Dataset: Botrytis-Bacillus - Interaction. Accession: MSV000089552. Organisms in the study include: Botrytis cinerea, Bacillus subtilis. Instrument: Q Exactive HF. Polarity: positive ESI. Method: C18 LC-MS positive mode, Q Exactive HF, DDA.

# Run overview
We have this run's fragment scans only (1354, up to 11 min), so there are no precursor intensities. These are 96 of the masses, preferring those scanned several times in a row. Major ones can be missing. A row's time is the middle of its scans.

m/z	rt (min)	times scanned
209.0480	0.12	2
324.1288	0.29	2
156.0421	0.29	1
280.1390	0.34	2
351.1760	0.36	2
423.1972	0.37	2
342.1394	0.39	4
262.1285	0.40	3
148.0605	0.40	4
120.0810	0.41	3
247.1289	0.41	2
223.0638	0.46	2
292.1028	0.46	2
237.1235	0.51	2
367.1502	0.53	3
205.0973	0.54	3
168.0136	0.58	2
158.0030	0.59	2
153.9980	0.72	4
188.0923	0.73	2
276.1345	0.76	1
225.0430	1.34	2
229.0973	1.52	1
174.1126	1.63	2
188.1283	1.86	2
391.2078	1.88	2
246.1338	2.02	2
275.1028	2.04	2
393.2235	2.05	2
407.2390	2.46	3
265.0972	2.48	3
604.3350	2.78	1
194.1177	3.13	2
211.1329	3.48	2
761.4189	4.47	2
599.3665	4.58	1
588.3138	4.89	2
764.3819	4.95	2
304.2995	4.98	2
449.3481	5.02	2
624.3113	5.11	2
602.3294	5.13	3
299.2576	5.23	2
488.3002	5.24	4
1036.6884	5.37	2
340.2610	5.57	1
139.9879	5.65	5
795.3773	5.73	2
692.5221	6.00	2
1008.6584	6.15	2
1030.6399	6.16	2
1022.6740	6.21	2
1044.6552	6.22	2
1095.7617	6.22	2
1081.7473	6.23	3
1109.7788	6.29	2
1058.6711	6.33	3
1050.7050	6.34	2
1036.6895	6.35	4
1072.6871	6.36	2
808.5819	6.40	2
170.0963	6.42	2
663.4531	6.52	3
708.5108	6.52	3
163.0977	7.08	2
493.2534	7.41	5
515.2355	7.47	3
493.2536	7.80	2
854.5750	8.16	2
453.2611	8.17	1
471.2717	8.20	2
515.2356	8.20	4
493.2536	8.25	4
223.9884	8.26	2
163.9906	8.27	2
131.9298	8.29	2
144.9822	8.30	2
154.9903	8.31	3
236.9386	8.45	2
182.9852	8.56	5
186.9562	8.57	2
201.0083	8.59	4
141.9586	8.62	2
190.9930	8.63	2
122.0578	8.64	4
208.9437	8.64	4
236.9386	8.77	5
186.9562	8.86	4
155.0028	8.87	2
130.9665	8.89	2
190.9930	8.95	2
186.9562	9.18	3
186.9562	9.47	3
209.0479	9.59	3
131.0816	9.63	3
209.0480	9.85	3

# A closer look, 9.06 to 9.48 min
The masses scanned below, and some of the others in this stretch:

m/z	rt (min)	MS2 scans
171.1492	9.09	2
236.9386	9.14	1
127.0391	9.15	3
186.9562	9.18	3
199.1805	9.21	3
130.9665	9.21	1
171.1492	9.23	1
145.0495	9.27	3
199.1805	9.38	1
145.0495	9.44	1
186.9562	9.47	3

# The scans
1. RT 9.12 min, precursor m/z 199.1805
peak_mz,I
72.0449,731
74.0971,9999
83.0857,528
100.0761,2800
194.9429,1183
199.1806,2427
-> Likely formula C11H22N2O ([M+H]+, ion C11H23N2O+). Likely class: Organic carbonic acids and derivatives.
Peak assignments:
m/z 72.0449 C3H6NO+ (loss of C8H17N)
m/z 74.0971 C4H12N+ (loss of C7H11NO)
m/z 83.0857 C6H11+ (loss of C5H12N2O)
m/z 100.0761 C5H10NO+ (loss of C6H13N)
m/z 199.1806 C11H23N2O+ (precursor)
Candidates for C11H22N2O [M+H]+, with the chance of each:
3-cyclohexyl-1,1-diethylurea, CCN(CC)C(=O)NC1CCCCC1: 20%
something else: 80%

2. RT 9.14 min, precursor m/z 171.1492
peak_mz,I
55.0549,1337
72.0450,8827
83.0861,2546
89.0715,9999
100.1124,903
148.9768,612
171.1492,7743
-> Likely formula C9H18N2O ([M+H]+, ion C9H19N2O+).
Peak assignments:
m/z 55.0549 C4H7+ (loss of C5H12N2O)
m/z 72.0450 C3H6NO+ (loss of C6H13N)
m/z 83.0861 C6H11+ (loss of C3H8N2O)
m/z 89.0715 C3H9N2O+ (loss of C6H10)
m/z 100.1124 C6H14N+ (loss of C3H5NO)
m/z 171.1492 C9H19N2O+ (precursor)
Candidates for C9H18N2O [M+H]+, with the chance of each:
3-Cyclohexyl-1,1-dimethylurea, CN(C)C(=O)NC1CCCCC1: 28%
something else: 72%

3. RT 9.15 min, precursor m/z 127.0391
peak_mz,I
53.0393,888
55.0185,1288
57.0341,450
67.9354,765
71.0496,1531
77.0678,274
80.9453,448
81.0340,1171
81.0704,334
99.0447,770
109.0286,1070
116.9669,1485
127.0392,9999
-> The ion is C6H7O3+.
Peak assignments:
m/z 53.0393 C4H5+ (loss of C2H2O3)
m/z 55.0185 C3H3O+ (loss of C3H4O2)
m/z 57.0341 C3H5O+ (loss of C3H2O2)
m/z 71.0496 C4H7O+ (loss of C2O2)
m/z 81.0340 C5H5O+ (loss of CH2O2)
m/z 99.0447 C5H7O2+ (loss of CO)
m/z 109.0286 C6H5O2+ (loss of H2O)
m/z 127.0392 C6H7O3+ (precursor)

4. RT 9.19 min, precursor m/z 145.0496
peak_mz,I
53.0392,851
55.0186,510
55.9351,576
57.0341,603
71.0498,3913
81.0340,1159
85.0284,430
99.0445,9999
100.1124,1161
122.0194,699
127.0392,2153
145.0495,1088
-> The ion is C6H9O4+. Possibly formed in the source.
Peak assignments:
m/z 53.0392 C4H5+ (loss of C2H4O4)
m/z 55.0186 C3H3O+ (loss of C3H6O3)
m/z 57.0341 C3H5O+ (loss of C3H4O3)
m/z 71.0498 C4H7O+ (loss of C2H2O3)
m/z 81.0340 C5H5O+ (loss of CH2O2 + H2O)
m/z 85.0284 C4H5O2+ (loss of C2H4O2)
m/z 99.0445 C5H7O2+ (loss of CH2O2)
m/z 127.0392 C6H7O3+ (loss of H2O)
m/z 145.0495 C6H9O4+ (precursor)

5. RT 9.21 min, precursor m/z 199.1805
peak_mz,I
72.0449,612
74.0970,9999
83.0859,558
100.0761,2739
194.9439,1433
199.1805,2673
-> Likely formula C11H22N2O ([M+H]+, ion C11H23N2O+). Likely class: Organic carbonic acids and derivatives.
Peak assignments:
m/z 72.0449 C3H6NO+ (loss of C8H17N)
m/z 74.0970 C4H12N+ (loss of C7H11NO)
m/z 83.0859 C6H11+ (loss of C5H12N2O)
m/z 100.0761 C5H10NO+ (loss of C6H13N)
m/z 199.1805 C11H23N2O+ (precursor)
Candidates for C11H22N2O [M+H]+, with the chance of each:
3-cyclohexyl-1,1-diethylurea, CCN(CC)C(=O)NC1CCCCC1: 20%
something else: 80%

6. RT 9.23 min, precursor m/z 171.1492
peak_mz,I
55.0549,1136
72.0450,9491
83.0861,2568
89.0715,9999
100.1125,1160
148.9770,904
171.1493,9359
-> Likely formula C9H18N2O ([M+H]+, ion C9H19N2O+).
Peak assignments:
m/z 55.0549 C4H7+ (loss of C5H12N2O)
m/z 72.0450 C3H6NO+ (loss of C6H13N)
m/z 83.0861 C6H11+ (loss of C3H8N2O)
m/z 89.0715 C3H9N2O+ (loss of C6H10)
m/z 100.1125 C6H14N+ (loss of C3H5NO)
m/z 171.1493 C9H19N2O+ (precursor)
Candidates for C9H18N2O [M+H]+, with the chance of each:
3-Cyclohexyl-1,1-dimethylurea, CN(C)C(=O)NC1CCCCC1: 28%
something else: 72%

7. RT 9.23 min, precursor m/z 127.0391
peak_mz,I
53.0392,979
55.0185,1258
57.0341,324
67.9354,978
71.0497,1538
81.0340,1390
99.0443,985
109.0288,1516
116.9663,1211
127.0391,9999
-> The ion is C6H7O3+.
Peak assignments:
m/z 53.0392 C4H5+ (loss of C2H2O3)
m/z 55.0185 C3H3O+ (loss of C3H4O2)
m/z 57.0341 C3H5O+ (loss of C3H2O2)
m/z 71.0497 C4H7O+ (loss of C2O2)
m/z 81.0340 C5H5O+ (loss of CH2O2)
m/z 99.0443 C5H7O2+ (loss of CO)
m/z 109.0288 C6H5O2+ (loss of H2O)
m/z 127.0391 C6H7O3+ (precursor)

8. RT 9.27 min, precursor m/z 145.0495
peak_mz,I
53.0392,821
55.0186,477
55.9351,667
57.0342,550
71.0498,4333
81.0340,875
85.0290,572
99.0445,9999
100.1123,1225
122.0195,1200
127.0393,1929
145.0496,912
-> The ion is C6H9O4+.
Peak assignments:
m/z 53.0392 C4H5+ (loss of C2H4O4)
m/z 55.0186 C3H3O+ (loss of C3H6O3)
m/z 57.0342 C3H5O+ (loss of C3H4O3)
m/z 71.0498 C4H7O+ (loss of C2H2O3)
m/z 81.0340 C5H5O+ (loss of CH2O2 + H2O)
m/z 85.0290 C4H5O2+ (loss of C2H4O2)
m/z 99.0445 C5H7O2+ (loss of CH2O2)
m/z 127.0393 C6H7O3+ (loss of H2O)
m/z 145.0496 C6H9O4+ (precursor)

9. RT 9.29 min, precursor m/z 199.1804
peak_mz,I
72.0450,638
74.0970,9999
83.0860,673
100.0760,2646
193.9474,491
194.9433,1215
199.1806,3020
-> Likely formula C11H22N2O ([M+H]+, ion C11H23N2O+). Likely class: Organic carbonic acids and derivatives.
Peak assignments:
m/z 72.0450 C3H6NO+ (loss of C8H17N)
m/z 74.0970 C4H12N+ (loss of C7H11NO)
m/z 83.0860 C6H11+ (loss of C5H12N2O)
m/z 100.0760 C5H10NO+ (loss of C6H13N)
m/z 199.1806 C11H23N2O+ (precursor)
Candidates for C11H22N2O [M+H]+, with the chance of each:
3-cyclohexyl-1,1-diethylurea, CCN(CC)C(=O)NC1CCCCC1: 20%
something else: 80%

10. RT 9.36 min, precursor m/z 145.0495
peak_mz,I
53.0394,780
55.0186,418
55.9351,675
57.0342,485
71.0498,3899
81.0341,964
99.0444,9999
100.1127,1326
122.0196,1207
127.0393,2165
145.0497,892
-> The ion is C6H9O4+.
Peak assignments:
m/z 53.0394 C4H5+ (loss of C2H4O4)
m/z 55.0186 C3H3O+ (loss of C3H6O3)
m/z 57.0342 C3H5O+ (loss of C3H4O3)
m/z 71.0498 C4H7O+ (loss of C2H2O3)
m/z 81.0341 C5H5O+ (loss of CH2O2 + H2O)
m/z 99.0444 C5H7O2+ (loss of CH2O2)
m/z 127.0393 C6H7O3+ (loss of H2O)
m/z 145.0497 C6H9O4+ (precursor)

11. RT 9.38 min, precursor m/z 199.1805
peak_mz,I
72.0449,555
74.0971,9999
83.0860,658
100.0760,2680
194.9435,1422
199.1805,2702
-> Likely formula C11H22N2O ([M+H]+, ion C11H23N2O+). Likely class: Organic carbonic acids and derivatives.
Peak assignments:
m/z 72.0449 C3H6NO+ (loss of C8H17N)
m/z 74.0971 C4H12N+ (loss of C7H11NO)
m/z 83.0860 C6H11+ (loss of C5H12N2O)
m/z 100.0760 C5H10NO+ (loss of C6H13N)
m/z 199.1805 C11H23N2O+ (precursor)
Candidates for C11H22N2O [M+H]+, with the chance of each:
3-cyclohexyl-1,1-diethylurea, CCN(CC)C(=O)NC1CCCCC1: 20%
something else: 80%

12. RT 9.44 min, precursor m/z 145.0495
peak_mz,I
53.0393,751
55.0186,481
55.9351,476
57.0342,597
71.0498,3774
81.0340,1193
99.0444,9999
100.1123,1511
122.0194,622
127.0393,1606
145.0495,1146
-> The ion is C6H9O4+. Possibly formed in the source.
Peak assignments:
m/z 53.0393 C4H5+ (loss of C2H4O4)
m/z 55.0186 C3H3O+ (loss of C3H6O3)
m/z 57.0342 C3H5O+ (loss of C3H4O3)
m/z 71.0498 C4H7O+ (loss of C2H2O3)
m/z 81.0340 C5H5O+ (loss of CH2O2 + H2O)
m/z 99.0444 C5H7O2+ (loss of CH2O2)
m/z 127.0393 C6H7O3+ (loss of H2O)
m/z 145.0495 C6H9O4+ (precursor)

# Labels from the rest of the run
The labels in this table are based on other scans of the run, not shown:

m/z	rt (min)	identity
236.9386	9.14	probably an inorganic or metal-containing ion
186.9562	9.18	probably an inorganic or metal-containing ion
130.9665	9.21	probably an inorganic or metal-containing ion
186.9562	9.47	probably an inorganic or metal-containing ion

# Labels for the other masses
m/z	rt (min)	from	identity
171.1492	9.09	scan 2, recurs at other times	probably C9H18N2O [M+H]+ (perhaps background, or a peak's tail)
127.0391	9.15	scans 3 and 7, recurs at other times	C6H7O3+ (perhaps background, or a peak's tail)
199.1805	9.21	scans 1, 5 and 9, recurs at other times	probably C11H22N2O [M+H]+ (perhaps background, or a peak's tail)
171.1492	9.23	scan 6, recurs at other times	probably C9H18N2O [M+H]+ (perhaps background, or a peak's tail)
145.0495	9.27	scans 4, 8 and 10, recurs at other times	C6H9O4+ (perhaps background, or a peak's tail)
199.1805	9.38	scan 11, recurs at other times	probably C11H22N2O [M+H]+ (perhaps background, or a peak's tail)
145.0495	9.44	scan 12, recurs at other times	C6H9O4+ (perhaps background, or a peak's tail)